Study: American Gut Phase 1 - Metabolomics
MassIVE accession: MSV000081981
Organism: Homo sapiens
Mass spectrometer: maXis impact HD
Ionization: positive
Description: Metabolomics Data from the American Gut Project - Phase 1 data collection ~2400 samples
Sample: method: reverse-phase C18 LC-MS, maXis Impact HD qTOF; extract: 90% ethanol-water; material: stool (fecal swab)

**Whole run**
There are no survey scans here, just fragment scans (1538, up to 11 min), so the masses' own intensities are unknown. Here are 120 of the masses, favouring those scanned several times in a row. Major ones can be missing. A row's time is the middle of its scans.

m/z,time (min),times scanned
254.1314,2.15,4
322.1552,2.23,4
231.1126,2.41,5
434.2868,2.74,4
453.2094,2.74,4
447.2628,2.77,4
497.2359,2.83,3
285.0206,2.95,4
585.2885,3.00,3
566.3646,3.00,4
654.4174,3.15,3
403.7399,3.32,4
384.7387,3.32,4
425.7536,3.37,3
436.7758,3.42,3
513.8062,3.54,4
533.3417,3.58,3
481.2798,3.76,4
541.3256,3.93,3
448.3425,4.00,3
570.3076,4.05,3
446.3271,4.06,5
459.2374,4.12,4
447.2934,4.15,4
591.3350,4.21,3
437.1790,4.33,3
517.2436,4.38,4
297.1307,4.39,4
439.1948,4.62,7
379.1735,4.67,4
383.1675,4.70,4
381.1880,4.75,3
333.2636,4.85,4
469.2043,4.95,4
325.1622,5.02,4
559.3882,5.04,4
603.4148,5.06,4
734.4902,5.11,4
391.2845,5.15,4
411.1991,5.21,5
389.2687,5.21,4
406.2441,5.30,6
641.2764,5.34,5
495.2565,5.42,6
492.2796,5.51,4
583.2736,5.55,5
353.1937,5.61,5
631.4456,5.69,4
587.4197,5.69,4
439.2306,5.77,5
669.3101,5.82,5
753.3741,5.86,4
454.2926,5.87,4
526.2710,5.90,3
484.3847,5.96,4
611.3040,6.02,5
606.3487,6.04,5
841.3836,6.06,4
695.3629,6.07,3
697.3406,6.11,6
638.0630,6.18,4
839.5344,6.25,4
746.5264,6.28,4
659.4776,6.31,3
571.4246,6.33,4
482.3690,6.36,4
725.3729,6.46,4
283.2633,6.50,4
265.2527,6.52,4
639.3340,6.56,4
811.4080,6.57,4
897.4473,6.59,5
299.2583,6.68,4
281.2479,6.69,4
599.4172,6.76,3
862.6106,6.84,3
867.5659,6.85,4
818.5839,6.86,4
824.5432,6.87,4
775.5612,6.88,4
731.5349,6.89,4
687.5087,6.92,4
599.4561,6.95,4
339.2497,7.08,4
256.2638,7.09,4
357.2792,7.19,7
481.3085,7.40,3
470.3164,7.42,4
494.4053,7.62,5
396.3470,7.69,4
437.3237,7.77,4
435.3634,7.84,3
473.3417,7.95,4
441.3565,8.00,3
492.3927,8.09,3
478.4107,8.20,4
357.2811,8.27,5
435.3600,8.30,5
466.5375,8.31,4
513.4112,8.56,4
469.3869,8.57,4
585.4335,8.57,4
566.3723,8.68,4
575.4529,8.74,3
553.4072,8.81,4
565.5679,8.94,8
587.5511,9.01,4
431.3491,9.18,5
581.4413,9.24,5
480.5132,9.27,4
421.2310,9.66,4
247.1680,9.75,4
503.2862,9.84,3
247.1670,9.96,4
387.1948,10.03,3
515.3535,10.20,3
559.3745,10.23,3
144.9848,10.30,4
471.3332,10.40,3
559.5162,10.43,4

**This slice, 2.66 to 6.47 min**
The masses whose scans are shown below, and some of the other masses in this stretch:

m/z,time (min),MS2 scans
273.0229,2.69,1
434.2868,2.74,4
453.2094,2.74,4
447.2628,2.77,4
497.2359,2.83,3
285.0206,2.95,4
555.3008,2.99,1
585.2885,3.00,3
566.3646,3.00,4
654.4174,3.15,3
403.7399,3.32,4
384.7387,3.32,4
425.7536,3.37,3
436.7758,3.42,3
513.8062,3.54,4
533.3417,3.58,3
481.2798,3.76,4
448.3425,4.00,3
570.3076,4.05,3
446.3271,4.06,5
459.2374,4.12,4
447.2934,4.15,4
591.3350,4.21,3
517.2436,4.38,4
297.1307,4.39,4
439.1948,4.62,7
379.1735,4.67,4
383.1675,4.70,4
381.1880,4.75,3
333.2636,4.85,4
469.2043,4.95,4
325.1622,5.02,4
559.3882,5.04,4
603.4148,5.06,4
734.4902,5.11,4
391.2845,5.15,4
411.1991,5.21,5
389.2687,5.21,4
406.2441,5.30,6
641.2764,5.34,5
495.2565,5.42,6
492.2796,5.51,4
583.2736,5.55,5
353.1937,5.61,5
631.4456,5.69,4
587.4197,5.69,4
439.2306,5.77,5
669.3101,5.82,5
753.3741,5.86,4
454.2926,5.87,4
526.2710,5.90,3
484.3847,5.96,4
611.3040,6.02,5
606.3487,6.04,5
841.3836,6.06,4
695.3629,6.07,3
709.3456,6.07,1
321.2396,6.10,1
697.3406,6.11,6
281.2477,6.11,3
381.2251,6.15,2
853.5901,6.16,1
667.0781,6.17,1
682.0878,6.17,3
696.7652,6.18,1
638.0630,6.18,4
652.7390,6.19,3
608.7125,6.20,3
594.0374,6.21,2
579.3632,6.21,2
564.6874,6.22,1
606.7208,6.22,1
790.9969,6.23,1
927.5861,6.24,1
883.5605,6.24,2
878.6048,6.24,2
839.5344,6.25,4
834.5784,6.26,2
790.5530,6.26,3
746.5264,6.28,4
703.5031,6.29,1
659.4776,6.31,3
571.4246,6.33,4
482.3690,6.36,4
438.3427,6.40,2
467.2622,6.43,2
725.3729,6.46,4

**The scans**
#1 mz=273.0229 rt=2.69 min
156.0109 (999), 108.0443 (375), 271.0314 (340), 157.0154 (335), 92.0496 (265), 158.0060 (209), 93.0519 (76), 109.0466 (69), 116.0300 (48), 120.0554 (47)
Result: Tentative composition C9H14NaO4S2+. Another ion of the same compound would help confirm this. Some main peaks are unassigned, so the spectrum may be mixed.

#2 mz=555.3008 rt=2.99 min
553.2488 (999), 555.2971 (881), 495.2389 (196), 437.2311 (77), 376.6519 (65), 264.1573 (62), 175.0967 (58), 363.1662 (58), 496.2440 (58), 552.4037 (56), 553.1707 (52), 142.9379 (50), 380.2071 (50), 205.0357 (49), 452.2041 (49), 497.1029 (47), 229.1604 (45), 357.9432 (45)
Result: Tentative composition C23H48NaO13+. Another ion of the same compound would help confirm this.

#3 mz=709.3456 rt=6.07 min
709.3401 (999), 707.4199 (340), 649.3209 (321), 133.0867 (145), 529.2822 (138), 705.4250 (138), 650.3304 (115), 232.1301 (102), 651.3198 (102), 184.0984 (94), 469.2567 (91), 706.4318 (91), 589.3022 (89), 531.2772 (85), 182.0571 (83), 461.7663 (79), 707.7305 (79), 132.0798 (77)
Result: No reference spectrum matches. No confident formula. Precursor loses C2H4O2 to 649.3209, C6H12O6 to 529.2822. Low-mass fragments fit 132.0798 C9H10N+.

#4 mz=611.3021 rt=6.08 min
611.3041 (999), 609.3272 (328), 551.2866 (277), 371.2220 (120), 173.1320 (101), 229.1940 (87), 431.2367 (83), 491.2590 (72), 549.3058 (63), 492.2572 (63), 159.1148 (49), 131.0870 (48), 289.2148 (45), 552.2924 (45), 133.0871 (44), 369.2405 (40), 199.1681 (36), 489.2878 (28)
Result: Tentative composition C29H48NaO12+. This scan alone may not settle the call. Confidence 0.80.
Fragment ions:
173.1320 = C13H17+
199.1681 = C12H23O2+
229.1940 = C17H25+
369.2405 = C22H34NaO3+
489.2878 = C21H45O12+ (C8H3Na lost)
491.2590 = C25H40NaO8+ (C4H8O4 lost)
492.2572 = C23H40O11+•
549.3058 = C28H46NaO9+ (CH2O3 lost)
551.2866 = C29H43O10+
611.3041 = precursor

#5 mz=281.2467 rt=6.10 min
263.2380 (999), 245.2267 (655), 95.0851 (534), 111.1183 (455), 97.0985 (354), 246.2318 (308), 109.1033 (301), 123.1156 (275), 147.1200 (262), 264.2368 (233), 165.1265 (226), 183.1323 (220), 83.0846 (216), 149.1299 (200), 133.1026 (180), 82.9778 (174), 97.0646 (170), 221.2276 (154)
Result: The ion is C18H33O2+. This scan alone may not settle the call.

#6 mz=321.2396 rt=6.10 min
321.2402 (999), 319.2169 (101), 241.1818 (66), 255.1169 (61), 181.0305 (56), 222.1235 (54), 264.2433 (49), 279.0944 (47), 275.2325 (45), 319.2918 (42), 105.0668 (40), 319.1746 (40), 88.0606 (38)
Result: Tentative composition C18H34NaO3+. This scan alone may not settle the call.

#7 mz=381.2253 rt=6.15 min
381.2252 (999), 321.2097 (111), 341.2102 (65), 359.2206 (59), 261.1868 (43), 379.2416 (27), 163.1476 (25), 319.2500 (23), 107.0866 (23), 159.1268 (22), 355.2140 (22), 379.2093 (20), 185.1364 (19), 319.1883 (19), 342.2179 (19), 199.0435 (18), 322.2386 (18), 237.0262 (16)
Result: Tentative composition C19H34NaO6+. This scan alone may not settle the call.

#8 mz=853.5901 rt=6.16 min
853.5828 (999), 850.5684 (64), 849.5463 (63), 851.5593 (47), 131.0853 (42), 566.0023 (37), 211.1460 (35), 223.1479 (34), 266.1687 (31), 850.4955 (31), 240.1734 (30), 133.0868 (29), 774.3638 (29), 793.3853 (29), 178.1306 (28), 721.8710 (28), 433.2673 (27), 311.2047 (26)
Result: Tentative composition C42H86NaO15+. Another ion of the same compound would help confirm this.

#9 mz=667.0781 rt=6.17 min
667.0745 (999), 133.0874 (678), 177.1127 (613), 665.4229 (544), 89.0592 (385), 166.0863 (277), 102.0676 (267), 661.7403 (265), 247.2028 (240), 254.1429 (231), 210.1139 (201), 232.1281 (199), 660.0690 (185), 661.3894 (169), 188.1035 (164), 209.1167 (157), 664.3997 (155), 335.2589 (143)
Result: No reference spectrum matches. No confident formula. Low-mass fragments fit 89.0592 C4H9O2+. Often a marker: 89.0592 (polyethylene glycol unit); isomers are possible.

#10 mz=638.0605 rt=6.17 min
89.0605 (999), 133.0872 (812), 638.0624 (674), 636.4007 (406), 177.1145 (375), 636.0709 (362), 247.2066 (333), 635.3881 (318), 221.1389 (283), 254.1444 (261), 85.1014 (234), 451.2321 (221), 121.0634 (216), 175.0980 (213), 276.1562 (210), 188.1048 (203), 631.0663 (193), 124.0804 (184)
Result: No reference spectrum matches. No confident formula. Low-mass fragments fit 89.0605 C4H9O2+, 85.1014 C6H13+. Often a marker: 89.0605 (polyethylene glycol unit); isomers are possible.

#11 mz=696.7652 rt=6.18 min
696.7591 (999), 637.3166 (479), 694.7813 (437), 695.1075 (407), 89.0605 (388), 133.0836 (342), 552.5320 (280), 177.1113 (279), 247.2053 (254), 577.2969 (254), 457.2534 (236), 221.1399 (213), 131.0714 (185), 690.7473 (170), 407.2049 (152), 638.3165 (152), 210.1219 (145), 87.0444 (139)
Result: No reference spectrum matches. No confident formula. Low-mass fragments fit 89.0605 C4H9O2+, 87.0444 C4H7O2+. Often a marker: 89.0605 (polyethylene glycol unit); isomers are possible.

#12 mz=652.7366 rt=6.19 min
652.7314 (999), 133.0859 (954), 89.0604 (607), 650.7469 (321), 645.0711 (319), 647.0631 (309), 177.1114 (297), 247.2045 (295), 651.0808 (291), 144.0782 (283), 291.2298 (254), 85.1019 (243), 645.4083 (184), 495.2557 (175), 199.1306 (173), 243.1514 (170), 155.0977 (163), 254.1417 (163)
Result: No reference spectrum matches. No confident formula. Low-mass fragments fit 133.0859 C6H13O3+, 89.0604 C4H9O2+, 85.1019 C6H13+. Often a marker: 133.0859 (polyethylene glycol unit), 89.0604 (polyethylene glycol unit); isomers are possible.

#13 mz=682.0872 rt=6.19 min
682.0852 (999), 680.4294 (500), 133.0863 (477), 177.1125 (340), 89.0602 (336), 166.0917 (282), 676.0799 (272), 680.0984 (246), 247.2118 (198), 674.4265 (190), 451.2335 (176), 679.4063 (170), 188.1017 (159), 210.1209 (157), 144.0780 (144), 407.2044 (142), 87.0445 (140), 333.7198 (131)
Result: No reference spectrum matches. No confident formula. Low-mass fragments fit 133.0863 C6H13O3+, 89.0602 C4H9O2+, 87.0445 C4H7O2+. Often a marker: 133.0863 (polyethylene glycol unit), 89.0602 (polyethylene glycol unit); isomers are possible.

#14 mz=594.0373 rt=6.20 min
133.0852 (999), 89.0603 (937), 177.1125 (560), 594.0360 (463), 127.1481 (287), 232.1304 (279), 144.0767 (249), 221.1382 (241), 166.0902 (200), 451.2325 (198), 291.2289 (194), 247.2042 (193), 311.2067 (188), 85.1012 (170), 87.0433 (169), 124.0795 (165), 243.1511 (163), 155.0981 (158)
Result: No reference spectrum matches. No confident formula. Low-mass fragments fit 127.1481 C9H19+, 89.0603 C4H9O2+, 87.0433 C4H7O2+, 85.1012 C6H13+. Often a marker: 89.0603 (polyethylene glycol unit); isomers are possible.

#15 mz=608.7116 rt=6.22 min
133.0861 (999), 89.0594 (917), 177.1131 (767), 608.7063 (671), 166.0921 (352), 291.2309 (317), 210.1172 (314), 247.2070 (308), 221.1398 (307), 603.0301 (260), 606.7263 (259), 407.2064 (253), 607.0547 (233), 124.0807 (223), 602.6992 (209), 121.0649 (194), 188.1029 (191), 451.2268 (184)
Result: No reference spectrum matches. No confident formula. Low-mass fragments fit 133.0861 C6H13O3+, 121.0649 C8H9O+, 89.0594 C4H9O2+. Often a marker: 133.0861 (polyethylene glycol unit), 89.0594 (polyethylene glycol unit); isomers are possible.

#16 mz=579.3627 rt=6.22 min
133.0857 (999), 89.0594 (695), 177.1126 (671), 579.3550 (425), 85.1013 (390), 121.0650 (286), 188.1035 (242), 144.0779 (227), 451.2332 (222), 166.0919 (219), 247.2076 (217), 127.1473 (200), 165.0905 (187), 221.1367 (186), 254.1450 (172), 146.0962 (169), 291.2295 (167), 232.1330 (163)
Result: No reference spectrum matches. Formula candidates: C31H51N2O8+, score 0.17. Low-mass fragments fit 146.0962 C10H12N+, 127.1473 C9H19+, 121.0650 C8H9O+, 89.0594 C4H9O2+, 85.1013 C6H13+. Often a marker: 89.0594 (polyethylene glycol unit); isomers are possible.

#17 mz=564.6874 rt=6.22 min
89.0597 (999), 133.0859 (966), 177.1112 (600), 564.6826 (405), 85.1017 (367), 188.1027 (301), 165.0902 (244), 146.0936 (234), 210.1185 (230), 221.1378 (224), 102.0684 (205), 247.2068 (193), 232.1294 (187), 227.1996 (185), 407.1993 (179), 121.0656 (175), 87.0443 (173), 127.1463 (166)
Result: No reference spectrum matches. No confident formula. Low-mass fragments fit 133.0859 C6H13O3+, 89.0597 C4H9O2+, 87.0443 C4H7O2+, 85.1017 C6H13+. Often a marker: 133.0859 (polyethylene glycol unit), 89.0597 (polyethylene glycol unit); isomers are possible.

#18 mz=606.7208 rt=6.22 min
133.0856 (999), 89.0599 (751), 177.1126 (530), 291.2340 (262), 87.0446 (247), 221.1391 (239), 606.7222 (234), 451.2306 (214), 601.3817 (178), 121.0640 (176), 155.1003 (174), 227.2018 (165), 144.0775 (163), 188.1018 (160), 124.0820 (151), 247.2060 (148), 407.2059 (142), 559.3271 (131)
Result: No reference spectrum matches. No confident formula. Low-mass fragments fit 89.0599 C4H9O2+, 87.0446 C4H7O2+. Often a marker: 89.0599 (polyethylene glycol unit); isomers are possible.

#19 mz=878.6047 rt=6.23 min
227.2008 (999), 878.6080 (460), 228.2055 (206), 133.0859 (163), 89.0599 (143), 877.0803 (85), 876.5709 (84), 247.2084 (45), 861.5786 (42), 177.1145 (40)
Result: [M+NH4]+ of C42H84O17; probably CCCCCCCCCCCC(=O)OCCOCCOCCOCCOCCOCCOCCOCCOCCOCCOCCOCCOCCOCCOCCO or a near isomer. Confidence 0.74. Class: Fatty Acyls.
Fragment ions:
89.0599 = C4H9O2+
133.0859 = C6H13O3+
227.2008 = C14H27O2+
861.5786 = C42H85O17+ (NH3 lost)
878.6080 = precursor

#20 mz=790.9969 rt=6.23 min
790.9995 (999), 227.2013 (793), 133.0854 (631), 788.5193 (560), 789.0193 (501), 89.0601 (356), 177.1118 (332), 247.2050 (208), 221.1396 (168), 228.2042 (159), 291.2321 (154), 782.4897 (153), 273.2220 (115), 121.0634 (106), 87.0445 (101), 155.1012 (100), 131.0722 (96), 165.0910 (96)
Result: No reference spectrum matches. No confident formula. Low-mass fragments fit 89.0601 C4H9O2+, 87.0445 C4H7O2+. Often a marker: 89.0601 (polyethylene glycol unit); isomers are possible.

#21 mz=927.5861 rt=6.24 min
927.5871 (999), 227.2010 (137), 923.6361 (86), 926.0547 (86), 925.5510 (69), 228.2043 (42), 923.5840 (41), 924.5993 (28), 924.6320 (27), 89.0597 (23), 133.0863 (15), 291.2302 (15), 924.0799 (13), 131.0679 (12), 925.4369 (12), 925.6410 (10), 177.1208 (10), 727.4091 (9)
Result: Tentative composition C44H88NaO18+. This scan alone may not settle the call.

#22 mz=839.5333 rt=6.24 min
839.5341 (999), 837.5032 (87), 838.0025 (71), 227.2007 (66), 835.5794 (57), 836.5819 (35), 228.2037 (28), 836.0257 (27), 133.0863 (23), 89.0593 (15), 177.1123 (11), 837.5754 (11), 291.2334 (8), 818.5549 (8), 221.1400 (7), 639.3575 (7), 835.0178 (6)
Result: Tentative composition C40H80NaO16+.

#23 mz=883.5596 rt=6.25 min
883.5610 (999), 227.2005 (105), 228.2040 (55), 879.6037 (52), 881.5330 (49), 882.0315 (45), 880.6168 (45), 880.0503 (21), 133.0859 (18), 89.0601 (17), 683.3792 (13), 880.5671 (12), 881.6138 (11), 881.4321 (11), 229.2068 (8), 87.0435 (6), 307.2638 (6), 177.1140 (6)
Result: Appears at about the same time as scan 19, and the two masses fit one molecule, C42H84O17, as [M+NH4]+ there and [M+Na]+ here. Tentatively CCCCCCCCCCCC(=O)OCCOCCOCCOCCOCCOCCOCCOCCOCCOCCOCCOCCOCCOCCOCCO or a related isomer (C42H84O17, [M+Na]+).

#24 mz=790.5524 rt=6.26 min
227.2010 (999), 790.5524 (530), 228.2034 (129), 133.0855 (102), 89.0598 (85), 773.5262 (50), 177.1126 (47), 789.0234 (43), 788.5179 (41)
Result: [M+NH4]+ of C38H76O15; probably CCCCCCCCCCCC(=O)OCCOCCOCCOCCOCCOCCOCCOCCOCCOCCOCCOCCOCCO or a near isomer. Confidence 0.74. Class: Fatty Acyls.
Fragment ions:
89.0598 = C4H9O2+
133.0855 = C6H13O3+
177.1126 = C8H17O4+
227.2010 = C14H27O2+
773.5262 = C38H77O15+ (NH3 lost)
790.5524 = precursor

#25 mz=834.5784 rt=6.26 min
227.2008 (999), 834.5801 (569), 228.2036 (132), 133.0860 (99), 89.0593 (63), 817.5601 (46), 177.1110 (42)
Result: [M+NH4]+ of C40H80O16; probably CCCCCCCCCCCC(=O)OCCOCCOCCOCCOCCOCCOCCOCCOCCOCCOCCOCCOCCOCCO or a near isomer. Confidence 0.76. Class: Fatty Acyls.
Fragment ions:
89.0593 = C4H9O2+
133.0860 = C6H13O3+
177.1110 = C8H17O4+
227.2008 = C14H27O2+
834.5801 = precursor

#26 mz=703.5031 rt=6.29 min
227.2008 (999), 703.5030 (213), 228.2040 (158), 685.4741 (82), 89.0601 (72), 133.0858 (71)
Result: Tentative composition C34H72NO13+. What was isolated is the M+1 isotope of that ion. Confidence 0.55.

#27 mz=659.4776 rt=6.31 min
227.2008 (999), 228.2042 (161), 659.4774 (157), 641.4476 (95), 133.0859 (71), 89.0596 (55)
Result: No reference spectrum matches. No confident formula. Low-mass fragments fit 133.0859 C6H13O3+, 89.0596 C4H9O2+.

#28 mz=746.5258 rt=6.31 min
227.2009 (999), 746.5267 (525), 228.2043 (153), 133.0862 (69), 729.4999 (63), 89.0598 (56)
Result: [M+NH4]+ of C36H72O14; probably CCCCCCCCCCCC(=O)OCCOCCOCCOCCOCCOCCOCCOCCOCCOCCOCCOCCO or a near isomer. Confidence 0.72. Class: Fatty Acyls.
Fragment ions:
89.0598 = C4H9O2+
133.0862 = C6H13O3+
227.2009 = C14H27O2+
729.4999 = C36H73O14+ (NH3 lost)
746.5267 = precursor

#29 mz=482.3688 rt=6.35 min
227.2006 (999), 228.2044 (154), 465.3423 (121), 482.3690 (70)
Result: [M+NH4]+ of C24H48O8; probably CCCCCCCCCCCC(=O)OCCOCCOCCOCCOCCOCCO or a near isomer. Confidence 0.77. Class: Fatty Acyls.
Fragment ions:
227.2006 = C14H27O2+
465.3423 = C24H49O8+ (NH3 lost)
482.3690 = precursor

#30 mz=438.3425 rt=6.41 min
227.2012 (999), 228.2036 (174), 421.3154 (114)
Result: [M+NH4]+ of C22H44O7; probably CCCCCCCCCCCC(=O)OCCOCCOCCOCCOCCO or a near isomer. Confidence 0.75. Class: Fatty Acyls.
Fragment ions:
227.2012 = C14H27O2+
421.3154 = C22H45O7+ (NH3 lost)

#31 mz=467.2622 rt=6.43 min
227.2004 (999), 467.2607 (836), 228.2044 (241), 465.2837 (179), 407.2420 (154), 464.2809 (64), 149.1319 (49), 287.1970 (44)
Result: Likely formula C23H40O8 ([M+Na]+, ion C23H40NaO8+). Confidence 0.84.
Fragment ions:
149.1319 = C11H17+
227.2004 = C14H27O2+
287.1970 = C17H28NaO2+ (C6H12O6 lost)
467.2607 = precursor

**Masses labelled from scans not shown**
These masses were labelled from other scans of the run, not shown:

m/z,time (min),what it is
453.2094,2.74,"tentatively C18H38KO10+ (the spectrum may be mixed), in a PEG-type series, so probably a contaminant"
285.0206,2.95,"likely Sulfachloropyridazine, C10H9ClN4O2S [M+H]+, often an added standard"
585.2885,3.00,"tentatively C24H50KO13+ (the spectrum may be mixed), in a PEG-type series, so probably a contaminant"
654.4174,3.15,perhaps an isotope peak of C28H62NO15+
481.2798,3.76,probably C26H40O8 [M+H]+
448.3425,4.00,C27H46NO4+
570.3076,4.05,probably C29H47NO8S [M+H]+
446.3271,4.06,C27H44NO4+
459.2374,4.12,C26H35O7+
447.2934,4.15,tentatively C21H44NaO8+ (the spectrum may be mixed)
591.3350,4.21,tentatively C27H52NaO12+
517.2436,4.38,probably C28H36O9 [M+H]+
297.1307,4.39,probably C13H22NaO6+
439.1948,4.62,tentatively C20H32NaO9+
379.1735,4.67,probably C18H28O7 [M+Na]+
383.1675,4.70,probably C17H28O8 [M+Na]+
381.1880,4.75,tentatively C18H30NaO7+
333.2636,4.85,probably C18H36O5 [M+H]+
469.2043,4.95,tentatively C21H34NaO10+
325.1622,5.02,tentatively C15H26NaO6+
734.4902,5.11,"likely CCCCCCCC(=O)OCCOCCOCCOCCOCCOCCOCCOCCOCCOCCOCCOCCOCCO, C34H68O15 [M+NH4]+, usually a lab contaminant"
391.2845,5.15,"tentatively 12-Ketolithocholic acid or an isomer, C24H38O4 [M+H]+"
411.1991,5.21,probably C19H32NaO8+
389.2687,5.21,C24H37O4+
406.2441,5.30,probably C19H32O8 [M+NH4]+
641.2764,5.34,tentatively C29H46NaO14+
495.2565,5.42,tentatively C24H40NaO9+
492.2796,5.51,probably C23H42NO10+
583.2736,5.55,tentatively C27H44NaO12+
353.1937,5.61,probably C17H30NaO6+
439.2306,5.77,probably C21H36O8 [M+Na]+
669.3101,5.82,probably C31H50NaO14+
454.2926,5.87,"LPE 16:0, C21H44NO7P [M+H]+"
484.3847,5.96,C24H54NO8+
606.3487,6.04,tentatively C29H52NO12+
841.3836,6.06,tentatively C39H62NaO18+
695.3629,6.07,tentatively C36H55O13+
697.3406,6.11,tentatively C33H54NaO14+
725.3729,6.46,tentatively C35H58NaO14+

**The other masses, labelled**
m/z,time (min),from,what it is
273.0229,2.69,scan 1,tentatively C9H14NaO4S2+ (the spectrum may be mixed)
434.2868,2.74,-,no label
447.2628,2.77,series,"likely a PEG-type polymer or detergent, in a series with steps of C2H4O"
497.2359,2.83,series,"likely a PEG-type polymer or detergent, in a series with steps of C2H4O"
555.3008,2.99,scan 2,tentatively C23H48NaO13+
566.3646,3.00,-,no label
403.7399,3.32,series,"likely a PEG-type polymer or detergent, in a series with steps of C2H4O"
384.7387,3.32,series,"likely a PEG-type polymer or detergent, in a series with steps of C2H4O"
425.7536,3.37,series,"likely a PEG-type polymer or detergent, in a series with steps of C2H4O"
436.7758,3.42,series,"likely a PEG-type polymer or detergent, in a series with steps of C2H4O"
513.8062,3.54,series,"likely a PEG-type polymer or detergent, in a series with steps of C2H4O"
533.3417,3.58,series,"likely a PEG-type polymer or detergent, in a series with steps of C2H4O"
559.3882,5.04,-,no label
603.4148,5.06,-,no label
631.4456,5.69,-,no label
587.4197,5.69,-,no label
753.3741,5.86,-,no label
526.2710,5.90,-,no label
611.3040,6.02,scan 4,tentatively C29H48NaO12+
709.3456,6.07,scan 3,no label
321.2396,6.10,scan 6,tentatively C18H34NaO3+
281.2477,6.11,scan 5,probably C18H33O2+
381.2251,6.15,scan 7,tentatively C19H34NaO6+
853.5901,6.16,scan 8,tentatively C42H86NaO15+
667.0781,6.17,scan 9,no label
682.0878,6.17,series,"likely a PEG-type polymer or detergent, in a series with steps of C2H4O"
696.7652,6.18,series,"likely a PEG-type polymer or detergent, in a series with steps of C2H4O"
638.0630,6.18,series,"likely a PEG-type polymer or detergent, in a series with steps of C2H4O"
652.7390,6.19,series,"likely a PEG-type polymer or detergent, in a series with steps of C2H4O"
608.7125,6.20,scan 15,no label
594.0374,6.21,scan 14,no label
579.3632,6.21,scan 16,no label
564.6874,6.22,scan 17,no label
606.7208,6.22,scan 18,no label
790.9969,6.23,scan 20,no label
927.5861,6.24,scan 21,tentatively C44H88NaO18+
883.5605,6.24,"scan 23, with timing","probably [M+Na]+ of the molecule that gives 878.6048 (C42H84O17), usually a lab contaminant"
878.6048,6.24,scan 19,"likely CCCCCCCCCCCC(=O)OCCOCCOCCOCCOCCOCCOCCOCCOCCOCCOCCOCCOCCOCCOCCO or an isomer, C42H84O17 [M+NH4]+, usually a lab contaminant"
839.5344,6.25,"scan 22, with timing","probably [M+Na]+ of the molecule that gives 834.5784 (C40H80O16), usually a lab contaminant"
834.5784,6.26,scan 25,"likely CCCCCCCCCCCC(=O)OCCOCCOCCOCCOCCOCCOCCOCCOCCOCCOCCOCCOCCOCCO or an isomer, C40H80O16 [M+NH4]+, usually a lab contaminant"
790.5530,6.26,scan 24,"likely CCCCCCCCCCCC(=O)OCCOCCOCCOCCOCCOCCOCCOCCOCCOCCOCCOCCOCCO or an isomer, C38H76O15 [M+NH4]+, usually a lab contaminant"
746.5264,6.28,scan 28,"likely CCCCCCCCCCCC(=O)OCCOCCOCCOCCOCCOCCOCCOCCOCCOCCOCCOCCO or an isomer, C36H72O14 [M+NH4]+, usually a lab contaminant"
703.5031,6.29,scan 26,perhaps an isotope peak of C34H72NO13+
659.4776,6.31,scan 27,no label
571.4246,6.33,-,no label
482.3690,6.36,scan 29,"likely CCCCCCCCCCCC(=O)OCCOCCOCCOCCOCCOCCO or an isomer, C24H48O8 [M+NH4]+, usually a lab contaminant"
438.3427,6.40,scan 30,"likely CCCCCCCCCCCC(=O)OCCOCCOCCOCCOCCO or an isomer, C22H44O7 [M+NH4]+, usually a lab contaminant"
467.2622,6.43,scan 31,probably C23H40O8 [M+Na]+

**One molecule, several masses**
- At 6.24 min, 2 masses probably come from one molecule, likely CCCCCCCCCCCC(=O)OCCOCCOCCOCCOCCOCCOCCOCCOCCOCCOCCOCCOCCOCCOCCO or an isomer (C42H84O17), usually a lab contaminant: 878.6048 [M+NH4]+ and 883.5605 [M+Na]+.
- At 6.26 min, 2 masses probably come from one molecule, likely CCCCCCCCCCCC(=O)OCCOCCOCCOCCOCCOCCOCCOCCOCCOCCOCCOCCOCCOCCO or an isomer (C40H80O16), usually a lab contaminant: 834.5784 [M+NH4]+ and 839.5344 [M+Na]+.